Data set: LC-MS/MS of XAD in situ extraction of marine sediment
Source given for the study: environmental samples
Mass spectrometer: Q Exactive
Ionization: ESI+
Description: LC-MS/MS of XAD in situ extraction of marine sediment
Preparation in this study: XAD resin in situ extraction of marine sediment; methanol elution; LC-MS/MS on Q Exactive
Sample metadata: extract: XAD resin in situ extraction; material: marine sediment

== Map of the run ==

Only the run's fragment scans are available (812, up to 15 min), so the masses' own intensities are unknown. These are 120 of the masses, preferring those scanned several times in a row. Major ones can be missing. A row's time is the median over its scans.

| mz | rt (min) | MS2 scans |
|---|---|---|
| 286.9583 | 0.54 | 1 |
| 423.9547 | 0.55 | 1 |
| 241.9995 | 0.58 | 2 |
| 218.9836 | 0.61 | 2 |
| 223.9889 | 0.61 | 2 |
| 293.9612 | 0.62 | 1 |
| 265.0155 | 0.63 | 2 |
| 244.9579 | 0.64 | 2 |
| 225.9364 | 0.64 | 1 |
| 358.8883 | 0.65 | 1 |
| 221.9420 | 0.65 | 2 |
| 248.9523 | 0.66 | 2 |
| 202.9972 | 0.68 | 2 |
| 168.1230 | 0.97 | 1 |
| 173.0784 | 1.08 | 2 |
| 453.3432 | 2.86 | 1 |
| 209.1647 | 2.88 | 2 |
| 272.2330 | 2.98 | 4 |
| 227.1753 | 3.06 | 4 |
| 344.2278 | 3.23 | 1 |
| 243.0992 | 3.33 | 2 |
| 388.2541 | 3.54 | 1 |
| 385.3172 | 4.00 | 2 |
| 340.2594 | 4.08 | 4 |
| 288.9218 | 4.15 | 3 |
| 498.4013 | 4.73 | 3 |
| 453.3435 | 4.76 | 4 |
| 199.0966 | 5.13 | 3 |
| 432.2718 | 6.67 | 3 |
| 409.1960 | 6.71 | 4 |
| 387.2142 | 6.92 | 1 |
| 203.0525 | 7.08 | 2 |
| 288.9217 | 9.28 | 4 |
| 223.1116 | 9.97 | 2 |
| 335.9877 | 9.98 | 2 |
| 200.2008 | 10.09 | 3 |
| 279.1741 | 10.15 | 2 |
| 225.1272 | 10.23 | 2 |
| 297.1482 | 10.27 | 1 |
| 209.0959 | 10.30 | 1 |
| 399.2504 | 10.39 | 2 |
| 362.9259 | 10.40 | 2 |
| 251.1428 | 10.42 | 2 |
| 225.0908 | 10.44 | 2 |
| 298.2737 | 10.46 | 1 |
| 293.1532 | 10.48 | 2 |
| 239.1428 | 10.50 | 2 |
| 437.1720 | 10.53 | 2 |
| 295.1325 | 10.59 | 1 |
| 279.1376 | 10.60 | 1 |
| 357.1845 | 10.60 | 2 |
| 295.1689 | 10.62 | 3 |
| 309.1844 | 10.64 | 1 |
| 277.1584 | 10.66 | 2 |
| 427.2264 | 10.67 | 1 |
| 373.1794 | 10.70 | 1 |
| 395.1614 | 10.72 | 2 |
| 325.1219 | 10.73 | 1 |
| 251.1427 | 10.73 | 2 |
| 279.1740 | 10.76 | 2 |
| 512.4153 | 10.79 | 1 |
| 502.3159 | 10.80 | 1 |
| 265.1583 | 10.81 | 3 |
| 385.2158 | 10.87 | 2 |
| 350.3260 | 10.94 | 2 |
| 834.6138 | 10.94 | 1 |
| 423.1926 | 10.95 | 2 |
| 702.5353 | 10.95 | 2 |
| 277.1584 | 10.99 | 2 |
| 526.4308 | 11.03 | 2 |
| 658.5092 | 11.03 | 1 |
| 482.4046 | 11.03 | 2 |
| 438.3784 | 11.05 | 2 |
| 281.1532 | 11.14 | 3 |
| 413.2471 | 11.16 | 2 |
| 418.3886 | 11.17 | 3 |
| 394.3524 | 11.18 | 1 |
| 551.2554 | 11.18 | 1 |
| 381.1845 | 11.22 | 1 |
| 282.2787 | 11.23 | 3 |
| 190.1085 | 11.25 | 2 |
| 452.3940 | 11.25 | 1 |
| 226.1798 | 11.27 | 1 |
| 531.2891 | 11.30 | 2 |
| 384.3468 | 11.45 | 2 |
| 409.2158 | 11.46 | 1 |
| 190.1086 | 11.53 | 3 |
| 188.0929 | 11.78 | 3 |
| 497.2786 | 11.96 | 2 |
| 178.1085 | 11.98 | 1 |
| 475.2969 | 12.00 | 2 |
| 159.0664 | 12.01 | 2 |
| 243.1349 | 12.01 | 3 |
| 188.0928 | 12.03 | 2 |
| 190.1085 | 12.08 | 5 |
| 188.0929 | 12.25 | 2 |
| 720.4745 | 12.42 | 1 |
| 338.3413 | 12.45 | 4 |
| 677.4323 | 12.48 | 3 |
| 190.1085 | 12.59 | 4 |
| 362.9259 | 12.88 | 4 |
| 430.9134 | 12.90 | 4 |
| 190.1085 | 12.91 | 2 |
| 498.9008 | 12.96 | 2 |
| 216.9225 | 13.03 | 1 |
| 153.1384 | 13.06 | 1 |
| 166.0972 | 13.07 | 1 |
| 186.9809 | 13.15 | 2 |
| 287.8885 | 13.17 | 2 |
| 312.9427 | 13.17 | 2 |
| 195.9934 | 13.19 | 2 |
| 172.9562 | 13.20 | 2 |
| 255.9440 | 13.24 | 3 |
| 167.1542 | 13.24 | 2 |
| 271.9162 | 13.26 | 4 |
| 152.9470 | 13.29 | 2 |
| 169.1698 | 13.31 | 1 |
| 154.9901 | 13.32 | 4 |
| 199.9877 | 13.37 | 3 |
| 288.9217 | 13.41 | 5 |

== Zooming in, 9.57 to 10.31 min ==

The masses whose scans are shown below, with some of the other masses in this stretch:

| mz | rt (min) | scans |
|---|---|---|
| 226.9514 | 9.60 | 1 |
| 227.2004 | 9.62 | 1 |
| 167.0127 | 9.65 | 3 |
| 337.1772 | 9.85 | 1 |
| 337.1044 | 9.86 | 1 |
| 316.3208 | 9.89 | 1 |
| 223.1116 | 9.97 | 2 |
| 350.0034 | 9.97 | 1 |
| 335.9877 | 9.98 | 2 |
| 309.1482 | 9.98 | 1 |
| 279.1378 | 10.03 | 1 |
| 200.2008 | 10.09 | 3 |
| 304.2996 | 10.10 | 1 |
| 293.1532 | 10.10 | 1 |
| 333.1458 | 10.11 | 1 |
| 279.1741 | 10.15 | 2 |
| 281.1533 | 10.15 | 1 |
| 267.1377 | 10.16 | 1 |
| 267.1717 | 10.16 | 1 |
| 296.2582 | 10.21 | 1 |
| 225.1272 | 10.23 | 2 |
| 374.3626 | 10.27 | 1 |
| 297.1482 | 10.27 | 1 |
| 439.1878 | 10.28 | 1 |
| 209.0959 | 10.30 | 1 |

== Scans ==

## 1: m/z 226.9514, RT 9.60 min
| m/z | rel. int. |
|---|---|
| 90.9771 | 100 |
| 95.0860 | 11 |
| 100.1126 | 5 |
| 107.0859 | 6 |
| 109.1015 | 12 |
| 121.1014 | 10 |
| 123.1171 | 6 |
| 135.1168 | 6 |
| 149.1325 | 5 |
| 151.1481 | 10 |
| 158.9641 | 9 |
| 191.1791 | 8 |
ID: Likely salt cluster ion. Confidence 0.94.

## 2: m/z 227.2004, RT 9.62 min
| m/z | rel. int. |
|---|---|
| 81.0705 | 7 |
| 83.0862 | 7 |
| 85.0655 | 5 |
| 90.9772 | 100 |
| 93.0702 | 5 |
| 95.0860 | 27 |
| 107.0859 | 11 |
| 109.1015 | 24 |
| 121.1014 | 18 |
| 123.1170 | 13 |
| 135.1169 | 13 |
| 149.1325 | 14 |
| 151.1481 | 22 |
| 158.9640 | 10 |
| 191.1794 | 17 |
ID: Likely formula C14H26O2 ([M+H]+, ion C14H27O2+). Confidence 0.94.
Fragment ions:
- 191.1794: C14H23+ loss of 2 H2O
- 151.1481: C11H19+ loss of C3H8O2
- 149.1325: C11H17+
- 123.1170: C9H15+
- 121.1014: C9H13+
- 109.1015: C8H13+
- 107.0859: C8H11+
- 95.0860: C7H11+
- 93.0702: C7H9+
- 85.0655: C5H9O+
- 83.0862: C6H11+
- 81.0705: C6H9+

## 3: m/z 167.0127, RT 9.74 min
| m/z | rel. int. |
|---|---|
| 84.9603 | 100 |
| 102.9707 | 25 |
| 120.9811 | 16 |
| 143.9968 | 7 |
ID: Likely inorganic or metal-containing ion. Confidence 0.80.

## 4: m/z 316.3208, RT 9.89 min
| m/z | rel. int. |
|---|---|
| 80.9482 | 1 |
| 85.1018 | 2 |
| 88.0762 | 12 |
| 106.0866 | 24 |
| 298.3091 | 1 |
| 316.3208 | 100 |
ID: Ion formula C19H42NO2+; adduct and structure open. Confidence 1.00.
Fragment ions:
- 316.3208: C19H42NO2+ (precursor)
- 85.1018: C6H13+

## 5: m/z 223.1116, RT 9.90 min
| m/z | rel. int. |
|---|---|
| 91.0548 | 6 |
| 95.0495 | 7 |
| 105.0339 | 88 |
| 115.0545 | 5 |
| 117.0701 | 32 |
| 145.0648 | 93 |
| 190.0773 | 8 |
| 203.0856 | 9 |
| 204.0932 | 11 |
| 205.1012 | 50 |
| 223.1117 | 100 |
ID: Likely formula C16H14O ([M+H]+, ion C16H15O+). Confidence 0.90.
Candidates for C16H14O [M+H]+, with the chance of each:
- Dypnone, CC(=CC(=O)c1ccccc1)c1ccccc1: 0.27
- 2-methyl-1,3-diphenylprop-2-en-1-one, CC(=Cc1ccccc1)C(=O)c1ccccc1: 0.04
- other: 0.69
Fragment ions:
- 223.1117: C16H15O+ (precursor)
- 205.1012: C16H13+ loss of H2O
- 204.0932: C16H12+•
- 145.0648: C10H9O+ loss of C6H6
- 117.0701: C9H9+
- 115.0545: C9H7+
- 105.0339: C7H5O+
- 95.0495: C6H7O+
- 91.0548: C7H7+

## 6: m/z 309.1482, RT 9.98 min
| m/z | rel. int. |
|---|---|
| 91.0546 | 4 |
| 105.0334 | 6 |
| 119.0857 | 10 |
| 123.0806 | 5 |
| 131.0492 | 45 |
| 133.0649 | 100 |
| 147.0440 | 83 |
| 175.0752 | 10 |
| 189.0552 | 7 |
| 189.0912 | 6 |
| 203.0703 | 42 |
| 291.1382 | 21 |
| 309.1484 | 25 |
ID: Ion formula C20H21O3+; adduct and structure open. Confidence 0.99.
Fragment ions:
- 309.1484: C20H21O3+ (precursor)
- 291.1382: C20H19O2+ loss of H2O
- 203.0703: C12H11O3+
- 189.0912: C12H13O2+
- 189.0552: C11H9O3+
- 175.0752: C11H11O2+
- 147.0440: C9H7O2+
- 133.0649: C9H9O+
- 131.0492: C9H7O+
- 123.0806: C8H11O+
- 119.0857: C9H11+
- 105.0334: C7H5O+
- 91.0546: C7H7+

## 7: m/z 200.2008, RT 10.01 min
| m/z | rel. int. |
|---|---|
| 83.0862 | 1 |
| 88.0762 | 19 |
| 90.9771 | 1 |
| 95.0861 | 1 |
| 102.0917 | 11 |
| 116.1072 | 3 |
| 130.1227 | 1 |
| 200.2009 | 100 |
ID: [M+H]+ of C12H25NO; probably Dodecanamide, CCCCCCCCCCCC(N)=O or a near isomer. Confidence 0.82. Class: Fatty Acyls.
Fragment ions:
- 200.2009: C12H26NO+ (precursor)
- 130.1227: C7H16NO+ loss of C5H10
- 116.1072: C6H14NO+ loss of C6H12
- 102.0917: C5H12NO+ loss of C7H14
- 95.0861: C7H11+
- 88.0762: C4H10NO+
- 83.0862: C6H11+

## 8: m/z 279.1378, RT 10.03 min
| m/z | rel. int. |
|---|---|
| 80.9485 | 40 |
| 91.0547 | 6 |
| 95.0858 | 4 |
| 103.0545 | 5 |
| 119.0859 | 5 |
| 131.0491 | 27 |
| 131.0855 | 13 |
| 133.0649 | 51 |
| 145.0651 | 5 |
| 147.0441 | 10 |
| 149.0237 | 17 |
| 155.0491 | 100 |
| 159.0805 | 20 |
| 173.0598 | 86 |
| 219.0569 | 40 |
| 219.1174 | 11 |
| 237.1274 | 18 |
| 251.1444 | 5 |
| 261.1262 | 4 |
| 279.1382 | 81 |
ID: Ion formula C19H19O2+; adduct and structure open. Confidence 0.98.
Fragment ions:
- 279.1382: C19H19O2+ (precursor)
- 251.1444: C18H19O+ loss of CO
- 237.1274: C17H17O+ loss of C2H2O
- 219.1174: C17H15+ loss of C2H4O2
- 173.0598: C11H9O2+
- 159.0805: C11H11O+
- 155.0491: C11H7O+
- 147.0441: C9H7O2+
- 145.0651: C10H9O+
- 133.0649: C9H9O+
- 131.0855: C10H11+
- 131.0491: C9H7O+
- 119.0859: C9H11+
- 103.0545: C8H7+
- 95.0858: C7H11+
- 91.0547: C7H7+

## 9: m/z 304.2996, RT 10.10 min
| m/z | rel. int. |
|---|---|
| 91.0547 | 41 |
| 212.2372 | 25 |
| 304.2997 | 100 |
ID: Benzododecinium, CCCCCCCCCCCC[N+](C)(C)Cc1ccccc1 or a close isomer (C21H38N, [M]+). Confidence 0.97. Class: Benzene and substituted derivatives.
Fragment ions:
- 304.2997: C21H38N+ (precursor)
- 212.2372: C14H30N+ loss of C7H8
- 91.0547: C7H7+

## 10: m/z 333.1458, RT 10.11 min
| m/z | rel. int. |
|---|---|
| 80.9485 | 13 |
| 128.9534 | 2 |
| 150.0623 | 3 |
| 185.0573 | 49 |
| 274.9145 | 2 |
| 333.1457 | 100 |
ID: Best ion formula, uncertain: C20H22NaO3+. Confidence 0.54.
Candidates for C20H22O3 [M+Na]+, with the chance of each:
- Avobenzone, COc1ccc(C(=O)CC(=O)c2ccc(C(C)(C)C)cc2)cc1: 0.30
- other: 0.70
Fragment ions:
- 333.1457: C20H22NaO3+ (precursor)
- 185.0573: C10H10NaO2+

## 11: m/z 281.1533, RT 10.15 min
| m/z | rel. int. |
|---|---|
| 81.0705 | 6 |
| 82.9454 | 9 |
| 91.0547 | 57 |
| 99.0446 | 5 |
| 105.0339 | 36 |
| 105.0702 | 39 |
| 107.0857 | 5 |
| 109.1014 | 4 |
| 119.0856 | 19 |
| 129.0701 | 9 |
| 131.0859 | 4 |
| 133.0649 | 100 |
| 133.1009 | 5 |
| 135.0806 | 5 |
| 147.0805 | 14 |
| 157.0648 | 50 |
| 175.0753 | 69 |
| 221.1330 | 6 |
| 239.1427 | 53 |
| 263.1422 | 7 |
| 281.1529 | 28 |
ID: Ion formula C19H21O2+; adduct and structure open. Confidence 0.99.
Fragment ions:
- 281.1529: C19H21O2+ (precursor)
- 221.1330: C17H17+ loss of C2H4O2
- 175.0753: C11H11O2+
- 157.0648: C11H9O+
- 147.0805: C10H11O+
- 135.0806: C9H11O+
- 133.1009: C10H13+
- 133.0649: C9H9O+
- 131.0859: C10H11+
- 129.0701: C10H9+
- 119.0856: C9H11+
- 109.1014: C8H13+
- 107.0857: C8H11+
- 105.0702: C8H9+
- 105.0339: C7H5O+
- 99.0446: C5H7O2+
- 91.0547: C7H7+
- 81.0705: C6H9+

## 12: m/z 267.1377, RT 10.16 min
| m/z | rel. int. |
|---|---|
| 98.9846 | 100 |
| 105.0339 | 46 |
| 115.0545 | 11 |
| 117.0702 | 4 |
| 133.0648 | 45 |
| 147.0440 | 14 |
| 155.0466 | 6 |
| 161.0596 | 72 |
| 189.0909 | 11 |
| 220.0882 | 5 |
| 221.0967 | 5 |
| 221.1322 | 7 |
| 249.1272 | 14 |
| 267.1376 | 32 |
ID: Likely formula C18H18O2 ([M+H]+, ion C18H19O2+). Confidence 0.98.
Fragment ions:
- 267.1376: C18H19O2+ (precursor)
- 249.1272: C18H17O+ loss of H2O
- 221.1322: C17H17+ loss of CH2O2
- 221.0967: C16H13O+ loss of C2H6O
- 189.0909: C12H13O2+ loss of C6H6
- 161.0596: C10H9O2+
- 147.0440: C9H7O2+
- 133.0648: C9H9O+
- 117.0702: C9H9+
- 115.0545: C9H7+
- 105.0339: C7H5O+

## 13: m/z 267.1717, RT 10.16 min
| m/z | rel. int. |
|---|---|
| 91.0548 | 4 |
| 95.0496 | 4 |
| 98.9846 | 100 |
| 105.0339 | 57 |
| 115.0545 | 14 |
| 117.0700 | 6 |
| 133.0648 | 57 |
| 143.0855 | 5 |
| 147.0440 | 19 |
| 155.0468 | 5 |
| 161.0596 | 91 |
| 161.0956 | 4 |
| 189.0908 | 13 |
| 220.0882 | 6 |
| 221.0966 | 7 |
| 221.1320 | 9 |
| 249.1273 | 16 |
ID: Likely formula C12H27O4P ([M+H]+, ion C12H28O4P+).

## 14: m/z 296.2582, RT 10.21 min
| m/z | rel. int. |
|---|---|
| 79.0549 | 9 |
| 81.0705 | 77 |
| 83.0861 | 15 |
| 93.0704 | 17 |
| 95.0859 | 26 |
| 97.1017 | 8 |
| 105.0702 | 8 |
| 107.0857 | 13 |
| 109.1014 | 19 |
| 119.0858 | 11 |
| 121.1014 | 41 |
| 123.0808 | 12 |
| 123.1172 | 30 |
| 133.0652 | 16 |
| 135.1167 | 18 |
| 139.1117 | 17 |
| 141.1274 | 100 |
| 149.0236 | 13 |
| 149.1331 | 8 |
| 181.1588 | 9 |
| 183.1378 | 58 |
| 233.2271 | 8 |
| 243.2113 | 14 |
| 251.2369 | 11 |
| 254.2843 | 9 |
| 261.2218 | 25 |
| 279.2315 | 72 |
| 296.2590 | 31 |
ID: Ion formula C18H34NO2+; adduct and structure open. Confidence 1.00.
Fragment ions:
- 296.2590: C18H34NO2+ (precursor)
- 261.2218: C18H29O+ loss of H2O + NH3
- 251.2369: C17H31O+ loss of CH3NO
- 243.2113: C18H27+ loss of 2 H2O + NH3
- 233.2271: C17H29+ loss of CH5NO2
- 183.1378: C11H19O2+
- 181.1588: C12H21O+
- 149.1331: C11H17+
- 141.1274: C9H17O+
- 139.1117: C9H15O+
- 135.1167: C10H15+
- 133.0652: C9H9O+
- 123.1172: C9H15+
- 123.0808: C8H11O+
- 121.1014: C9H13+
- 119.0858: C9H11+
- 109.1014: C8H13+
- 107.0857: C8H11+
- 105.0702: C8H9+
- 97.1017: C7H13+
- 95.0859: C7H11+
- 93.0704: C7H9+
- 83.0861: C6H11+
- 81.0705: C6H9+
- 79.0549: C6H7+

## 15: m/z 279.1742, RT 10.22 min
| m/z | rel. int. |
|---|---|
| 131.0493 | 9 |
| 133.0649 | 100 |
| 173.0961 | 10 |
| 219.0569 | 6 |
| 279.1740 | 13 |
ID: Ion formula C20H23O+; adduct and structure open. Confidence 0.99.
Fragment ions:
- 279.1740: C20H23O+ (precursor)
- 173.0961: C12H13O+
- 133.0649: C9H9O+
- 131.0493: C9H7O+

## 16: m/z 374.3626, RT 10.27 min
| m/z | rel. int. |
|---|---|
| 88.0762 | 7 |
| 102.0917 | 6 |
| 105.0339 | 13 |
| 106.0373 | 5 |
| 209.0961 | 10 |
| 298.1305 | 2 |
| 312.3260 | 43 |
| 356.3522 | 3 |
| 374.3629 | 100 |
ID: Likely formula C22H47NO3 ([M+H]+, ion C22H48NO3+). Confidence 0.89.
Candidates for C22H47NO3 [M+H]+, with the chance of each:
- 2-[hexadecyl-[2-(2-hydroxyethoxy)ethyl]amino]ethanol, CCCCCCCCCCCCCCCCN(CCO)CCOCCO: 0.41
- other: 0.59
Fragment ions:
- 374.3629: C22H48NO3+ (precursor)
- 312.3260: C20H42NO+ loss of C2H6O2
- 102.0917: C5H12NO+
- 88.0762: C4H10NO+

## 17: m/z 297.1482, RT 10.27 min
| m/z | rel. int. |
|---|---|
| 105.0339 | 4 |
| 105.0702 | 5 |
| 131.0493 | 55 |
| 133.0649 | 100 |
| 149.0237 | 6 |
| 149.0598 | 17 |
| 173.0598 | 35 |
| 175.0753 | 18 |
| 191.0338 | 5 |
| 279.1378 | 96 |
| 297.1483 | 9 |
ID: Likely formula C19H20O3 ([M+H]+, ion C19H21O3+). Confidence 0.99.
Fragment ions:
- 297.1483: C19H21O3+ (precursor)
- 279.1378: C19H19O2+ loss of H2O
- 175.0753: C11H11O2+
- 173.0598: C11H9O2+
- 149.0598: C9H9O2+
- 149.0237: C8H5O3+
- 133.0649: C9H9O+
- 131.0493: C9H7O+
- 105.0702: C8H9+
- 105.0339: C7H5O+

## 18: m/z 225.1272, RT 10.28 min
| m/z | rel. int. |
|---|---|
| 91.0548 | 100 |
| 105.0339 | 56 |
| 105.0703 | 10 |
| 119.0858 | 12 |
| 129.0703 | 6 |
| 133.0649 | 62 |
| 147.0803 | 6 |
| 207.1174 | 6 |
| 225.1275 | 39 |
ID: Ion formula C16H17O+; adduct and structure open. Confidence 1.00.
Fragment ions:
- 225.1275: C16H17O+ (precursor)
- 207.1174: C16H15+ loss of H2O
- 147.0803: C10H11O+ loss of C6H6
- 133.0649: C9H9O+ loss of C7H8
- 129.0703: C10H9+ loss of C6H8O
- 119.0858: C9H11+
- 105.0703: C8H9+
- 105.0339: C7H5O+
- 91.0548: C7H7+

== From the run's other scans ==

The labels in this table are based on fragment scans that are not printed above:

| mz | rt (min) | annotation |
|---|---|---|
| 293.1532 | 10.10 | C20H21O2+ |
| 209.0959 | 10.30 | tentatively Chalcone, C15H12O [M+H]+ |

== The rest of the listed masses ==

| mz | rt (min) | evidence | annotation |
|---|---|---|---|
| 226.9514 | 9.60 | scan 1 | probably a salt cluster ion |
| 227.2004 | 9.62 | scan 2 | probably C14H26O2 [M+H]+ |
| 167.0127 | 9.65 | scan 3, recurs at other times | probably an inorganic or metal-containing ion (perhaps background, or a peak's tail) |
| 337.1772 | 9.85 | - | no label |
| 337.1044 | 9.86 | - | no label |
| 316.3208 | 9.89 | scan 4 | C19H42NO2+ |
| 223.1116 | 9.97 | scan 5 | probably C16H14O [M+H]+ |
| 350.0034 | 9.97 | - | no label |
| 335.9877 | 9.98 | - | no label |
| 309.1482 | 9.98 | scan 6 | C20H21O3+ |
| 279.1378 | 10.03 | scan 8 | C19H19O2+ |
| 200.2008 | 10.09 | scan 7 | likely Dodecanamide or an isomer, C12H25NO [M+H]+, usually a lab contaminant |
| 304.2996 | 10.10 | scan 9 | Benzododecinium or an isomer, C21H38N [M]+, usually a lab contaminant |
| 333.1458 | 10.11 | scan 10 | tentatively C20H22NaO3+ |
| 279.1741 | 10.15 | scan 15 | C20H23O+ |
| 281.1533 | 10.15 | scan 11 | C19H21O2+ |
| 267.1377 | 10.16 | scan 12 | probably C18H18O2 [M+H]+ |
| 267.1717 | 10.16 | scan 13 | probably C12H27O4P [M+H]+ |
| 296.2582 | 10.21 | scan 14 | C18H34NO2+ |
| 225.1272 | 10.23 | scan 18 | C16H17O+ |
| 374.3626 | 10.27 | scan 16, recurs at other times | probably C22H47NO3 [M+H]+ (perhaps background, or a peak's tail) |
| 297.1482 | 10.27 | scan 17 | probably C19H20O3 [M+H]+ |
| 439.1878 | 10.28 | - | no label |